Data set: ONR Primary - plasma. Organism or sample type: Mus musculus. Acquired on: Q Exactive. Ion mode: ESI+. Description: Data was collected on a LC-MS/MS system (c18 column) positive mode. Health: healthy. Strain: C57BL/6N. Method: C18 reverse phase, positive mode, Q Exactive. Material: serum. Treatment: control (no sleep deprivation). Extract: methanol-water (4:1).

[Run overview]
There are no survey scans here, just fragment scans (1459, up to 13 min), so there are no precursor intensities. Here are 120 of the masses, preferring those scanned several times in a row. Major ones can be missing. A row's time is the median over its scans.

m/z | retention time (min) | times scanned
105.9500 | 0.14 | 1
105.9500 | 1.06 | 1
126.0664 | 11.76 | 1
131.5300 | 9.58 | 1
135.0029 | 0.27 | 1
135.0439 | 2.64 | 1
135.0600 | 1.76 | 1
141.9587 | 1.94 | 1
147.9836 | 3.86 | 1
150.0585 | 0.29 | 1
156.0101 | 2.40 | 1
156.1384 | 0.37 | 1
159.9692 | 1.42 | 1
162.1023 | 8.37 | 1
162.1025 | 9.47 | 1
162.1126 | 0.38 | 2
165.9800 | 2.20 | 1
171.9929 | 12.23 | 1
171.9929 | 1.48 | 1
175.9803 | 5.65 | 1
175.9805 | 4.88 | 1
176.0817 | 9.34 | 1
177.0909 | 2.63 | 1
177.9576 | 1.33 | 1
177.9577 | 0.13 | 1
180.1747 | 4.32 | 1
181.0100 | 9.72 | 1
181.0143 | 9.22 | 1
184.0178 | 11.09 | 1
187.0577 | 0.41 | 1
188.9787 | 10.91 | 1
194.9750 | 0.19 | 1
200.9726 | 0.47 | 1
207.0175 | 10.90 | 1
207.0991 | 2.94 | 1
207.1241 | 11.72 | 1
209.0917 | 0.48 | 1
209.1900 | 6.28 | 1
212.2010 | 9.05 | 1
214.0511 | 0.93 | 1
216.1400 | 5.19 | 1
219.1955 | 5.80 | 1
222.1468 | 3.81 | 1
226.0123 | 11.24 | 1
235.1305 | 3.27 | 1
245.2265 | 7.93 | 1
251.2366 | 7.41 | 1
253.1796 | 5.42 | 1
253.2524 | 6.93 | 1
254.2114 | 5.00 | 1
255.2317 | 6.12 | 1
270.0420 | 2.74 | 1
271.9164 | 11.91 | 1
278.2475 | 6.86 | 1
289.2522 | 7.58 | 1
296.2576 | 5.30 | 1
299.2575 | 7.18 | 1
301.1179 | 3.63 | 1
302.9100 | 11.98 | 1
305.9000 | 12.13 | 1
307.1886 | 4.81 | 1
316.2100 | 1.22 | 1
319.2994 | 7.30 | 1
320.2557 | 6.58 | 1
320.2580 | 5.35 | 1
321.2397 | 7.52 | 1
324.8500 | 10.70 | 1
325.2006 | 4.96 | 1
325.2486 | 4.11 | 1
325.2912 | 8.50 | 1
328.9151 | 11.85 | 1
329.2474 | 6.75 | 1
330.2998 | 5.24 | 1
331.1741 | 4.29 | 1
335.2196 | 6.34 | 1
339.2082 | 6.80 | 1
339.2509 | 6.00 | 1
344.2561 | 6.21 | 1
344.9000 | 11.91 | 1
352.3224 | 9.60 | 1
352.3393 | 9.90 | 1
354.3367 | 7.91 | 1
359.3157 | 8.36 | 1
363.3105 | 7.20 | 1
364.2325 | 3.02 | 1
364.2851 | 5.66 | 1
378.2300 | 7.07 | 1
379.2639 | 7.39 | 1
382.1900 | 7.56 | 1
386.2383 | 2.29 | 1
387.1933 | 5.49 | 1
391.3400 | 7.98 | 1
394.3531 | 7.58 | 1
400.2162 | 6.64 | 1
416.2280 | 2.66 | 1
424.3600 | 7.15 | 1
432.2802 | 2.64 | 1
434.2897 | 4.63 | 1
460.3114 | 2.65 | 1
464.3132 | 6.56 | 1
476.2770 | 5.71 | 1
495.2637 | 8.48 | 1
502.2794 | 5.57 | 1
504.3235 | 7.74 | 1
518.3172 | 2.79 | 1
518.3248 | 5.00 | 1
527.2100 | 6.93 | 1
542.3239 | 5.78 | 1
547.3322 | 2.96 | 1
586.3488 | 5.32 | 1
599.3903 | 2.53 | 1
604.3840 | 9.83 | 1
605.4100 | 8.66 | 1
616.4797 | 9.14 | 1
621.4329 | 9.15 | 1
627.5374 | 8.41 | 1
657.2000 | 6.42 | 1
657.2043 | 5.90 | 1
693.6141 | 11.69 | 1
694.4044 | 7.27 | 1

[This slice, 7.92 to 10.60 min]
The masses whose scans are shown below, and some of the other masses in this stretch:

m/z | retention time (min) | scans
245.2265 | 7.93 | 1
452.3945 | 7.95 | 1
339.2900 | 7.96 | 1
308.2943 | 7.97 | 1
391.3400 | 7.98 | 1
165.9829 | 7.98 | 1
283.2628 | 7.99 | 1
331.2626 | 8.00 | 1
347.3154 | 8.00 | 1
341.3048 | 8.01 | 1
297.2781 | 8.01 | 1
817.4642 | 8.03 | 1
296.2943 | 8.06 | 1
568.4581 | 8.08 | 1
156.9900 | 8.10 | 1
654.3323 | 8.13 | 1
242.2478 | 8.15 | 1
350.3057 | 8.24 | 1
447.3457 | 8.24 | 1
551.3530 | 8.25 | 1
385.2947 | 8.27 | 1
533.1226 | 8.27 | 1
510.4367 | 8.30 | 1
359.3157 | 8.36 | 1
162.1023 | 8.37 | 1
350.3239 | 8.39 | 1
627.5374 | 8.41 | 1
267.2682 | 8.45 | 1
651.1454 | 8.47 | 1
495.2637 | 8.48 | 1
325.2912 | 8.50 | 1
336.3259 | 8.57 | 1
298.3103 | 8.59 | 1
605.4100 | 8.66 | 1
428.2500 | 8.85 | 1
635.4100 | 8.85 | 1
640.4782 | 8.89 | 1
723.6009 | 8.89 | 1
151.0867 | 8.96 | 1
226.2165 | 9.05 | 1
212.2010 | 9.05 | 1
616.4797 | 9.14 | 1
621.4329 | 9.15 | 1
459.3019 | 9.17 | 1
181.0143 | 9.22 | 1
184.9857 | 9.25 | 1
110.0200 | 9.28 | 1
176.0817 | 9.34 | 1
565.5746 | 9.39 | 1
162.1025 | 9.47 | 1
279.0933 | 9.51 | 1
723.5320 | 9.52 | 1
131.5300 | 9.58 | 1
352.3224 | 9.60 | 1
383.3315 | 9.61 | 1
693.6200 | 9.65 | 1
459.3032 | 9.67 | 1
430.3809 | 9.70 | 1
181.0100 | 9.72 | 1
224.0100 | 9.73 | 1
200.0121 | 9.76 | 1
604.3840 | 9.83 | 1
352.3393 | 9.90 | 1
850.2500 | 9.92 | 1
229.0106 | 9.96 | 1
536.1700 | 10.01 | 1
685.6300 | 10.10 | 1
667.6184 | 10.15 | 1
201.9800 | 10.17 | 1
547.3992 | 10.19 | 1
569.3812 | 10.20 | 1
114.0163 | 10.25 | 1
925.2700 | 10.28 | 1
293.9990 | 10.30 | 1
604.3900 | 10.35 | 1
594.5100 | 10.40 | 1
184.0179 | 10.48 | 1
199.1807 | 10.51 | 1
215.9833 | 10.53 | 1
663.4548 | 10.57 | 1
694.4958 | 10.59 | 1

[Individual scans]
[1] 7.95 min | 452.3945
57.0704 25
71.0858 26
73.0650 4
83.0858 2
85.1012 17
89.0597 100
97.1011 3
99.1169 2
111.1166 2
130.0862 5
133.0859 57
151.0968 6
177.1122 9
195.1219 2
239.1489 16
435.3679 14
[M+NH4]+ of C24H50O6; a weak lead is CCCCCCCCCCCCCCOCCOCCOCCOCCOCCO or something close to it.
Fragment ions: 57.0704: C4H9+ | 71.0858: C5H11+ | 73.0650: C4H9O+ | 85.1012: C6H13+ | 151.0968: C6H15O4+ | 239.1489: C10H23O6+ | 435.3679: C24H51O6+ (NH3 lost)

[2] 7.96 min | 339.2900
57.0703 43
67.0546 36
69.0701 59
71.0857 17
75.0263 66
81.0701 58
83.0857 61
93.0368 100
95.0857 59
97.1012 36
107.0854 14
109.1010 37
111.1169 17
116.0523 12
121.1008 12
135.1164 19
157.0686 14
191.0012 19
Best ion formula, uncertain: C21H39O3+.
Fragment ions: 57.0703: C4H9+ | 67.0546: C5H7+ | 69.0701: C5H9+ | 71.0857: C5H11+ | 81.0701: C6H9+ | 83.0857: C6H11+ | 95.0857: C7H11+ | 97.1012: C7H13+ | 107.0854: C8H11+ | 109.1010: C8H13+ | 111.1169: C8H15+ | 121.1008: C9H13+ | 135.1164: C10H15+

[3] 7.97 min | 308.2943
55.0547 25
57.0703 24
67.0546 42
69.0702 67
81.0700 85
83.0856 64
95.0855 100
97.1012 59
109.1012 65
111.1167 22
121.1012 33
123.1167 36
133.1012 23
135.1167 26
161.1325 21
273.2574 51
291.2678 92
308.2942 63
C20H38NO+; most likely C20H37NO as [M+H]+. No structure assigned.
Fragment ions: 55.0547: C4H7+ | 57.0703: C4H9+ | 67.0546: C5H7+ | 69.0702: C5H9+ | 81.0700: C6H9+ | 83.0856: C6H11+ | 95.0855: C7H11+ | 97.1012: C7H13+ | 109.1012: C8H13+ (C12H25NO lost) | 111.1167: C8H15+ (C12H23NO lost) | 121.1012: C9H13+ (C11H25NO lost) | 123.1167: C9H15+ (C11H23NO lost) | 133.1012: C10H13+ | 135.1167: C10H15+ (C10H23NO lost) | 161.1325: C12H17+ | 273.2574: C20H33+ (H2O + NH3 lost) | 291.2678: C20H35O+ (NH3 lost) | 308.2942: C20H38NO+ precursor

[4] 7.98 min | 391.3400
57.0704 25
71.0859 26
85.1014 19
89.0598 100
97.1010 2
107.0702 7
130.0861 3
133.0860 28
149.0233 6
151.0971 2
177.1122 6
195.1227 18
[M+H]+ of C22H46O5; a weak lead is 2-[2-[2-(2-tetradecoxyethoxy)ethoxy]ethoxy]ethanol, CCCCCCCCCCCCCCOCCOCCOCCOCCO or something close to it. Class: Organooxygen compounds.
Fragment ions: 57.0704: C4H9+ | 71.0859: C5H11+ | 85.1014: C6H13+ | 107.0702: C4H11O3+ | 195.1227: C8H19O5+ (C14H28 lost)

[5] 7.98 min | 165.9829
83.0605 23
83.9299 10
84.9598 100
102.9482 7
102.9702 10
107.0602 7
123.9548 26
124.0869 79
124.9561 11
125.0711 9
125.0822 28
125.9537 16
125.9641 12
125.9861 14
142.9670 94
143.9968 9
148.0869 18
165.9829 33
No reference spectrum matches. No confident formula.

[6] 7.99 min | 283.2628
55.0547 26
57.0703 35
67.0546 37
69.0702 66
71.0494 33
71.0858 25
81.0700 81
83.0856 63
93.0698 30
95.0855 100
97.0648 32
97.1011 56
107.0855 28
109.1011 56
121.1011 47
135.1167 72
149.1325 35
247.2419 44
C18H35O2+; most likely C18H34O2 as [M+H]+. No structure assigned.
Fragment ions: 55.0547: C4H7+ | 57.0703: C4H9+ | 67.0546: C5H7+ | 69.0702: C5H9+ | 71.0494: C4H7O+ | 71.0858: C5H11+ | 81.0700: C6H9+ | 83.0856: C6H11+ | 93.0698: C7H9+ | 95.0855: C7H11+ (C11H24O2 lost) | 97.0648: C6H9O+ (C12H26O lost) | 97.1011: C7H13+ (C11H22O2 lost) | 107.0855: C8H11+ | 109.1011: C8H13+ (C10H22O2 lost) | 121.1011: C9H13+ | 135.1167: C10H15+ | 149.1325: C11H17+ | 247.2419: C18H31+ (2 H2O lost)

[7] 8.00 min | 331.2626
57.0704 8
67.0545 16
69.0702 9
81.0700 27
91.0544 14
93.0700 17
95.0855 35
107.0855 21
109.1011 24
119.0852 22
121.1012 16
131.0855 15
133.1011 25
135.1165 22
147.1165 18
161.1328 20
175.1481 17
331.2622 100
A weak lead: FA 22:4;O, C22H36O3, [M+H-H2O]+.
Fragment ions: 57.0704: C4H9+ | 67.0545: C5H7+ | 69.0702: C5H9+ | 81.0700: C6H9+ | 91.0544: C7H7+ | 93.0700: C7H9+ | 95.0855: C7H11+ | 107.0855: C8H11+ | 109.1011: C8H13+ | 119.0852: C9H11+ | 121.1012: C9H13+ | 131.0855: C10H11+ | 133.1011: C10H13+ (C12H22O2 lost) | 135.1165: C10H15+ (C12H20O2 lost) | 147.1165: C11H15+ (C11H20O2 lost) | 161.1328: C12H17+ (C10H18O2 lost) | 175.1481: C13H19+ (C9H16O2 lost) | 331.2622: C22H35O2+ precursor

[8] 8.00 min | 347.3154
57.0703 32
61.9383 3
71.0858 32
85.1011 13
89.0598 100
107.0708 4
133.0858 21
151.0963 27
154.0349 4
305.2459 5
[M+H]+ of C20H42O4; a weak lead is 2-[2-(2-tetradecoxyethoxy)ethoxy]ethanol, CCCCCCCCCCCCCCOCCOCCOCCO or something close to it.
Fragment ions: 57.0703: C4H9+ | 71.0858: C5H11+ | 85.1011: C6H13+ | 151.0963: C6H15O4+ (C14H28 lost)

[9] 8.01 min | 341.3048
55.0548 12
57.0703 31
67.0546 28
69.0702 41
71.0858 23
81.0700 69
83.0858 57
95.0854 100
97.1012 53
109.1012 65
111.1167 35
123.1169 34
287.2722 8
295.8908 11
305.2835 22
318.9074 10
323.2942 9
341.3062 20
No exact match. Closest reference: FA 22:1 ([M+H]+ 339.3258), shifted by +1.9793 (+O -CH2). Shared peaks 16, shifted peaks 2. So [M+H]+ of C21H40O3. The scaffold is a hypothesis.
Fragment ions: 55.0548: C4H7+ | 57.0703: C4H9+ | 67.0546: C5H7+ | 69.0702: C5H9+ | 71.0858: C5H11+ | 81.0700: C6H9+ | 83.0858: C6H11+ | 95.0854: C7H11+ | 97.1012: C7H13+ | 109.1012: C8H13+ | 111.1167: C8H15+ | 123.1169: C9H15+ | 305.2835: C21H37O+ (2 H2O lost) | 323.2942: C21H39O2+ (H2O lost) | 341.3062: C21H41O3+ precursor

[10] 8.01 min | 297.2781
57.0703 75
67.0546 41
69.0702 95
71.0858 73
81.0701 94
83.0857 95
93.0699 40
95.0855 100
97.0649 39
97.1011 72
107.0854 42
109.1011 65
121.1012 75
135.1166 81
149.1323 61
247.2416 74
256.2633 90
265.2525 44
A weak lead: FA 18:1 methyl ester, C19H36O2, [M+H]+.
Fragment ions: 57.0703: C4H9+ | 67.0546: C5H7+ | 69.0702: C5H9+ | 71.0858: C5H11+ | 81.0701: C6H9+ | 83.0857: C6H11+ | 93.0699: C7H9+ | 95.0855: C7H11+ | 97.0649: C6H9O+ | 97.1011: C7H13+ | 107.0854: C8H11+ | 109.1011: C8H13+ (C11H24O2 lost) | 121.1012: C9H13+ | 135.1166: C10H15+ | 149.1323: C11H17+ | 247.2416: C18H31+ | 265.2525: C18H33O+ (CH4O lost)

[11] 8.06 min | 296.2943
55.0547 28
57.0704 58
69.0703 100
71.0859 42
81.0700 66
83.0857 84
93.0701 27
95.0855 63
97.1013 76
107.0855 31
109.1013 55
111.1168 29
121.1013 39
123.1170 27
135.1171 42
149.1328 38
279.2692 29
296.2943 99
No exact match. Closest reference: FA 22:1 amide ([M+H]+ 338.3417), shifted by -42.0470 (-C3H6). (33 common, 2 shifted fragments) Likely C19H37NO, observed as [M+H]+. Most simply C3H6 fewer (shorter chain), position undetermined.
Fragment ions: 55.0547: C4H7+ | 57.0704: C4H9+ | 69.0703: C5H9+ | 71.0859: C5H11+ | 81.0700: C6H9+ | 83.0857: C6H11+ | 93.0701: C7H9+ | 95.0855: C7H11+ | 97.1013: C7H13+ (C12H25NO lost) | 107.0855: C8H11+ | 109.1013: C8H13+ (C11H25NO lost) | 111.1168: C8H15+ (C11H23NO lost) | 121.1013: C9H13+ | 123.1170: C9H15+ (C10H23NO lost) | 135.1171: C10H15+ | 149.1328: C11H17+ | 279.2692: C19H35O+ (NH3 lost) | 296.2943: C19H38NO+ precursor

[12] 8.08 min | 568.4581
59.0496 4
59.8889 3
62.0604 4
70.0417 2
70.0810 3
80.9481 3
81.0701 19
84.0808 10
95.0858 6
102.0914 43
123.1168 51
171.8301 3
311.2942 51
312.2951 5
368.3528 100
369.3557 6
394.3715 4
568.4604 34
C33H62NO6+; most likely C33H61NO6 as [M+H]+. No structure assigned.
Ranked candidates for C33H61NO6 [M+H]+: CCCCCCCCCCCCCCCCCC(=O)OCCN1C(C)(C)CC(OC(=O)CCC(=O)O)CC1(C)C (in silico) (0.22) | other (0.78)
Fragment ions: 59.0496: C3H7O+ | 62.0604: C2H8NO+ | 81.0701: C6H9+ | 84.0808: C5H10N+ | 95.0858: C7H11+ | 102.0914: C5H12NO+ | 123.1168: C9H15+ | 311.2942: C20H39O2+ | 368.3528: C23H46NO2+ | 568.4604: C33H62NO6+ precursor

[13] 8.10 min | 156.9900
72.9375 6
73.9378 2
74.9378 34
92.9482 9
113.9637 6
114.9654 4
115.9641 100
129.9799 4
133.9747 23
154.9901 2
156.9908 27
Likely inorganic or metal-containing ion.

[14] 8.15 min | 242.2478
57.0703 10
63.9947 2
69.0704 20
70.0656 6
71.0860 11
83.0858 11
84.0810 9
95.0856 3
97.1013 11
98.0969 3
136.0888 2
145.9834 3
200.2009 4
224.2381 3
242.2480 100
C15H32NO+; most likely C15H31NO as [M+H]+. No structure assigned.
Ranked candidates for C15H31NO [M+H]+: octapinol, CCCC(CCC)CC1CCN(CCO)CC1 (0.09) | 3-(dodec-1-enylamino)propan-1-ol, CCCCCCCCCCC=CNCCCO (0.04) | other (0.87)
Fragment ions: 57.0703: C4H9+ (C11H23NO lost) | 69.0704: C5H9+ (C10H23NO lost) | 70.0656: C4H8N+ (C11H24O lost) | 71.0860: C5H11+ (C10H21NO lost) | 83.0858: C6H11+ (C9H21NO lost) | 84.0810: C5H10N+ (C10H22O lost) | 95.0856: C7H11+ | 97.1013: C7H13+ (C8H19NO lost) | 98.0969: C6H12N+ (C9H20O lost) | 200.2009: C12H26NO+ (C3H6 lost) | 224.2381: C15H30N+ (H2O lost) | 242.2480: C15H32NO+ precursor

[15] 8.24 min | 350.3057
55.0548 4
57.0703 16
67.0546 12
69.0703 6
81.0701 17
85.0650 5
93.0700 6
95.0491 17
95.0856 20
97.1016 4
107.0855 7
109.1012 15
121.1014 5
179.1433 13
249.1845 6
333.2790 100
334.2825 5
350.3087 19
Ion formula C22H40NO2+; adduct and structure open.
Fragment ions: 55.0548: C4H7+ | 57.0703: C4H9+ | 67.0546: C5H7+ | 69.0703: C5H9+ | 81.0701: C6H9+ | 85.0650: C5H9O+ | 93.0700: C7H9+ | 95.0491: C6H7O+ | 95.0856: C7H11+ | 97.1016: C7H13+ | 107.0855: C8H11+ | 109.1012: C8H13+ | 121.1014: C9H13+ | 179.1433: C12H19O+ (C10H21NO lost) | 249.1845: C16H25O2+ (C6H15N lost) | 333.2790: C22H37O2+ (NH3 lost) | 350.3087: C22H40NO2+ precursor

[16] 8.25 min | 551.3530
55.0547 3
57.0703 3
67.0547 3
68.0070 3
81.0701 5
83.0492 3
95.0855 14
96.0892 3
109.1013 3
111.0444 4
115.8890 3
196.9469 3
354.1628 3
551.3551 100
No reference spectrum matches. Ranked ion formulas (unconfirmed): C38H47O3+, score 0.29. By mass alone: 111.0444 C6H7O2+, 109.1013 C8H13+, 95.0855 C7H11+, 83.0492 C5H7O+, 81.0701 C6H9+, 67.0547 C5H7+, 57.0703 C4H9+, 55.0547 C4H7+.

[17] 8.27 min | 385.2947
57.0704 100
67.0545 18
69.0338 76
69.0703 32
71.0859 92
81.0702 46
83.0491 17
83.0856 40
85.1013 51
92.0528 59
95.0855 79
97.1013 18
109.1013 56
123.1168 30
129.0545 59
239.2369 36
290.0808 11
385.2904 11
Ion formula C22H41O5+; adduct and structure open.
Fragment ions: 57.0704: C4H9+ | 67.0545: C5H7+ | 69.0338: C4H5O+ | 69.0703: C5H9+ | 71.0859: C5H11+ | 81.0702: C6H9+ | 83.0491: C5H7O+ | 83.0856: C6H11+ | 85.1013: C6H13+ | 95.0855: C7H11+ | 97.1013: C7H13+ | 109.1013: C8H13+ | 123.1168: C9H15+ | 129.0545: C6H9O3+ | 239.2369: C16H31O+ (C6H10O4 lost) | 385.2904: C22H41O5+ precursor

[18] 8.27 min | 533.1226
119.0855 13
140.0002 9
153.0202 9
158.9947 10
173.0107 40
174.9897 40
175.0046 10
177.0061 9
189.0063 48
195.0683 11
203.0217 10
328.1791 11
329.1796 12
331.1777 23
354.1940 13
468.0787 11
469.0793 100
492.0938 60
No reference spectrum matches. No confident formula. By mass alone: 119.0855 C9H11+.

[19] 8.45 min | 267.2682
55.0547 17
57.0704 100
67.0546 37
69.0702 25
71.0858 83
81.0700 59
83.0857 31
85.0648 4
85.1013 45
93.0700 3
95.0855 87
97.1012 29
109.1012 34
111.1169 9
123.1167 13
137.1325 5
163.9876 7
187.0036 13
Ion formula C18H35O+; adduct and structure open.
Ranked candidates for C18H34O [M+H]+: octadec-1-yn-3-ol, C#CC(O)CCCCCCCCCCCCCCC (0.05) | octadec-1-en-5-one, C=CCCC(=O)CCCCCCCCCCCCC (0.05) | octadec-17-en-6-one, C=CCCCCCCCCCCC(=O)CCCCC (0.04) | other (0.86)
Fragment ions: 55.0547: C4H7+ | 57.0704: C4H9+ | 67.0546: C5H7+ | 69.0702: C5H9+ (C13H26O lost) | 71.0858: C5H11+ (C13H24O lost) | 81.0700: C6H9+ (C12H26O lost) | 83.0857: C6H11+ (C12H24O lost) | 85.1013: C6H13+ (C12H22O lost) | 95.0855: C7H11+ (C11H24O lost) | 97.1012: C7H13+ (C11H22O lost) | 109.1012: C8H13+ (C10H22O lost) | 111.1169: C8H15+ (C10H20O lost) | 123.1167: C9H15+ (C9H20O lost) | 137.1325: C10H17+ (C8H18O lost)

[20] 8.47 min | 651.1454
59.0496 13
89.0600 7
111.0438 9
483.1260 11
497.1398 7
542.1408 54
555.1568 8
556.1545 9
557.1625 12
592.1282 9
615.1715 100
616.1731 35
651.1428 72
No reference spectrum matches. No confident formula. By mass alone: 89.0600 C4H9O2+, 59.0496 C3H7O+.

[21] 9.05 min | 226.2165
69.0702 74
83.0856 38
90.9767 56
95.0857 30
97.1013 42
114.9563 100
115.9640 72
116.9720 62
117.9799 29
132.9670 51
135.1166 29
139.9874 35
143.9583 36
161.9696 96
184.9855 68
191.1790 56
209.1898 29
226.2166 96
Ion formula C14H28NO+; adduct and structure open. Some main peaks are unassigned, so the spectrum may be mixed.

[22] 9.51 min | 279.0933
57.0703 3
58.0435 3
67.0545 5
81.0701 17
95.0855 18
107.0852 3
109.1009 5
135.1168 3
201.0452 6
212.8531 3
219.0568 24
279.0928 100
Ion formula C18H16OP+; adduct and structure open.

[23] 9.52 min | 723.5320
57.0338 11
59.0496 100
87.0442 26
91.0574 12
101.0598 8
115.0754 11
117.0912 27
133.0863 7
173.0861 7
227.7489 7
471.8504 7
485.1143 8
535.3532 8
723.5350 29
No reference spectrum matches. No confident formula. By mass alone: 133.0863 C6H13O3+, 117.0912 C6H13O2+, 115.0754 C6H11O2+, 101.0598 C5H9O2+, 87.0442 C4H7O2+, 59.0496 C3H7O+, 57.0338 C3H5O+.

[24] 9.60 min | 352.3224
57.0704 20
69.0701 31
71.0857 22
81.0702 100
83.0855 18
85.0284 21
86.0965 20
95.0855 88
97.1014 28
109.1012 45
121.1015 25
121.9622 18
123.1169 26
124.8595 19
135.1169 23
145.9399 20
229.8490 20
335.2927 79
Best ion formula, uncertain: C22H42NO2+. This spectrum alone may not be enough to confirm it.
Fragment ions: 57.0704: C4H9+ | 69.0701: C5H9+ | 71.0857: C5H11+ | 81.0702: C6H9+ | 83.0855: C6H11+ | 85.0284: C4H5O2+ | 86.0965: C5H12N+ | 95.0855: C7H11+ | 97.1014: C7H13+ | 109.1012: C8H13+ | 121.1015: C9H13+ | 123.1169: C9H15+ | 135.1169: C10H15+

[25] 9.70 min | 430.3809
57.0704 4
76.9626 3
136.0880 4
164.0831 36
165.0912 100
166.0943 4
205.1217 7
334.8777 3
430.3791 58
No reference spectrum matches. Ranked ion formulas (unconfirmed): C25H53NO2P+, score 0.16.

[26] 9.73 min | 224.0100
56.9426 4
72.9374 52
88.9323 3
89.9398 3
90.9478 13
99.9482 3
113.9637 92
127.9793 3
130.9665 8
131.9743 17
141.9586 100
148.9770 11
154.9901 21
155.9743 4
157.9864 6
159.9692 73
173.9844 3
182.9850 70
Likely inorganic or metal-containing ion.

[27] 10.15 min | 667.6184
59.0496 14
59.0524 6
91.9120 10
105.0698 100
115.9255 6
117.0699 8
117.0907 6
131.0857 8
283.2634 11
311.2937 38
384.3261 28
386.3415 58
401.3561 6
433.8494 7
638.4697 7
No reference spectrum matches. No confident formula. By mass alone: 131.0857 C10H11+, 117.0699 C9H9+, 105.0698 C8H9+, 59.0496 C3H7O+.

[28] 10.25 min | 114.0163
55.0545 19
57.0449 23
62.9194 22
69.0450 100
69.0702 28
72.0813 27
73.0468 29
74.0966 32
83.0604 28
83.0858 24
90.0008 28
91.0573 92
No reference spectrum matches. No confident formula.

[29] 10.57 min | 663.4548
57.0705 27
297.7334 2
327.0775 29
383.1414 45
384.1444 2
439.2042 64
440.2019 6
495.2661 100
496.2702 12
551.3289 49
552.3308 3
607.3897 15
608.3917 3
Ion formula C42H64O4P+; adduct and structure open.
Fragment ions: 57.0705: C4H9+ | 327.0775: C18H16O4P+ | 383.1414: C22H24O4P+ | 439.2042: C26H32O4P+ | 495.2661: C30H40O4P+ (C12H24 lost) | 551.3289: C34H48O4P+ (C8H16 lost) | 607.3897: C38H56O4P+ (C4H8 lost)

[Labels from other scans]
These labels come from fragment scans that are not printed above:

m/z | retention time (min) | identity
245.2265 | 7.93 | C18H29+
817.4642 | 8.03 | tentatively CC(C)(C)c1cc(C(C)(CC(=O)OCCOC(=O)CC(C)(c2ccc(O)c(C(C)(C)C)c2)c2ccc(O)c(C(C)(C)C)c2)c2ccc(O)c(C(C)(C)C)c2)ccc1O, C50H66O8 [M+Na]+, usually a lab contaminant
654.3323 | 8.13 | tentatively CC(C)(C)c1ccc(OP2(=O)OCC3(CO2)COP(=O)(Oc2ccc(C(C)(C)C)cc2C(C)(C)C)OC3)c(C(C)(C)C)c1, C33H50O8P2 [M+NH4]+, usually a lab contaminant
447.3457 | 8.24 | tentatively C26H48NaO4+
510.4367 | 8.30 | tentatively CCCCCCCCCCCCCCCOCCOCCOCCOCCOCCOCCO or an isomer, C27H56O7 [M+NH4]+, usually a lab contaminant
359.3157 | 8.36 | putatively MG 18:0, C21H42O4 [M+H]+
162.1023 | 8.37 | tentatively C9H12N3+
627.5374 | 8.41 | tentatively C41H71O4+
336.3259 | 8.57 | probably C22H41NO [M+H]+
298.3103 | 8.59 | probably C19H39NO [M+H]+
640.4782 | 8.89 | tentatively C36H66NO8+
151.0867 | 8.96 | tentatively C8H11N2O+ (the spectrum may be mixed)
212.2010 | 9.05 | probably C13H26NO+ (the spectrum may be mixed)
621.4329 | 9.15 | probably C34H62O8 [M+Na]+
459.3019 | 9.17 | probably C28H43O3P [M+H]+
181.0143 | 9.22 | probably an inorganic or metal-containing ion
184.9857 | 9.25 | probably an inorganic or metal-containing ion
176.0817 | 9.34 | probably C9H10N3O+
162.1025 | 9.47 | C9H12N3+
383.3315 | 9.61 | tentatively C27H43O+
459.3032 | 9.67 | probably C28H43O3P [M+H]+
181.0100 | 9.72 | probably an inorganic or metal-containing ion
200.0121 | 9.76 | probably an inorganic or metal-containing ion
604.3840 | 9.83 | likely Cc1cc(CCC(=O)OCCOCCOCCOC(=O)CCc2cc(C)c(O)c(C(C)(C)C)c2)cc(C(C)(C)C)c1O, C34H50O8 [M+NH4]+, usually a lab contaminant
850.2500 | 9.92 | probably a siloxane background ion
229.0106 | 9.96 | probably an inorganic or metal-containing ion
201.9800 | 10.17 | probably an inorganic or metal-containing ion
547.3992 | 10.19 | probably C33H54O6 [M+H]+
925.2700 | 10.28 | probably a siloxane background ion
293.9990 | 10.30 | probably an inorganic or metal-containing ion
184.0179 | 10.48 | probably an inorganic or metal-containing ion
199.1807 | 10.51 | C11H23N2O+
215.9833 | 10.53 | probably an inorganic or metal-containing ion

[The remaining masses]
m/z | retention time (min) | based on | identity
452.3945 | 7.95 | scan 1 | tentatively CCCCCCCCCCCCCCOCCOCCOCCOCCOCCO or an isomer, C24H50O6 [M+NH4]+, usually a lab contaminant
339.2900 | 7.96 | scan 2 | tentatively C21H39O3+
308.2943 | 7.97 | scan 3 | probably C20H37NO [M+H]+
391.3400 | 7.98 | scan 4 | tentatively 2-[2-[2-(2-tetradecoxyethoxy)ethoxy]ethoxy]ethanol or an isomer, C22H46O5 [M+H]+, usually a lab contaminant
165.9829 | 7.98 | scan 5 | not assigned
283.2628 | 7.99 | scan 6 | probably C18H34O2 [M+H]+
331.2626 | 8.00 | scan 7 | tentatively FA 22:4;O, C22H36O3 [M+H-H2O]+
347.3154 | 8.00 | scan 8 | tentatively 2-[2-(2-tetradecoxyethoxy)ethoxy]ethanol or an isomer, C20H42O4 [M+H]+, usually a lab contaminant
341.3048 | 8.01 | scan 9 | probably C21H40O3 [M+H]+
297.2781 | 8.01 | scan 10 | tentatively FA 18:1 methyl ester, C19H36O2 [M+H]+
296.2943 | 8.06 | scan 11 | probably C19H37NO [M+H]+
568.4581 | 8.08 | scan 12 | probably C33H61NO6 [M+H]+
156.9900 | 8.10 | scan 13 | probably an inorganic or metal-containing ion
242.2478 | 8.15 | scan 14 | probably C15H31NO [M+H]+
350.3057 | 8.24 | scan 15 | C22H40NO2+
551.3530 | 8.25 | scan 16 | not assigned
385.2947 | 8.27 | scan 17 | C22H41O5+
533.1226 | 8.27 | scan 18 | not assigned
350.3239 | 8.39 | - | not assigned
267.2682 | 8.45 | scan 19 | C18H35O+
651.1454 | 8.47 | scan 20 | not assigned
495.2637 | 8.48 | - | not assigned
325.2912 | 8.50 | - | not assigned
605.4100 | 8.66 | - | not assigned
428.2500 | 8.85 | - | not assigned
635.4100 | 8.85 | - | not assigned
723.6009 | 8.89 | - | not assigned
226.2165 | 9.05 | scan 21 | probably C14H28NO+ (the spectrum may be mixed)
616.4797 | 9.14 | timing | probably [M+NH4]+ of the molecule that gives 621.4329 (C34H62O8)
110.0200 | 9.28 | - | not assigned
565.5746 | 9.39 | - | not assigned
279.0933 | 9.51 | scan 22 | probably C18H16OP+
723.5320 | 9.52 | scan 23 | not assigned
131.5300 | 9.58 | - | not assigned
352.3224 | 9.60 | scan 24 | tentatively C22H42NO2+
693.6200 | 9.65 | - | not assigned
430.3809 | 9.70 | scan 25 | not assigned
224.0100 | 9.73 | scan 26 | probably an inorganic or metal-containing ion
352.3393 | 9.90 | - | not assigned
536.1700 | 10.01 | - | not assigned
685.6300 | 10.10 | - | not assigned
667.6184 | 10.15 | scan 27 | not assigned
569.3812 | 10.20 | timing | probably [M+Na]+ of the molecule that gives 547.3992 (C33H54O6)
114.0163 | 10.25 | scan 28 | not assigned
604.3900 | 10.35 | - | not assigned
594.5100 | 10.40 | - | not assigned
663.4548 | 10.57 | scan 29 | C42H64O4P+
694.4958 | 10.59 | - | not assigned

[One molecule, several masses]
- At 9.15 min, 2 masses probably come from one molecule, C34H62O8: 621.4329 [M+Na]+ and 616.4797 [M+NH4]+.
- At 10.19 min, 2 masses probably come from one molecule, C33H54O6: 547.3992 [M+H]+ and 569.3812 [M+Na]+.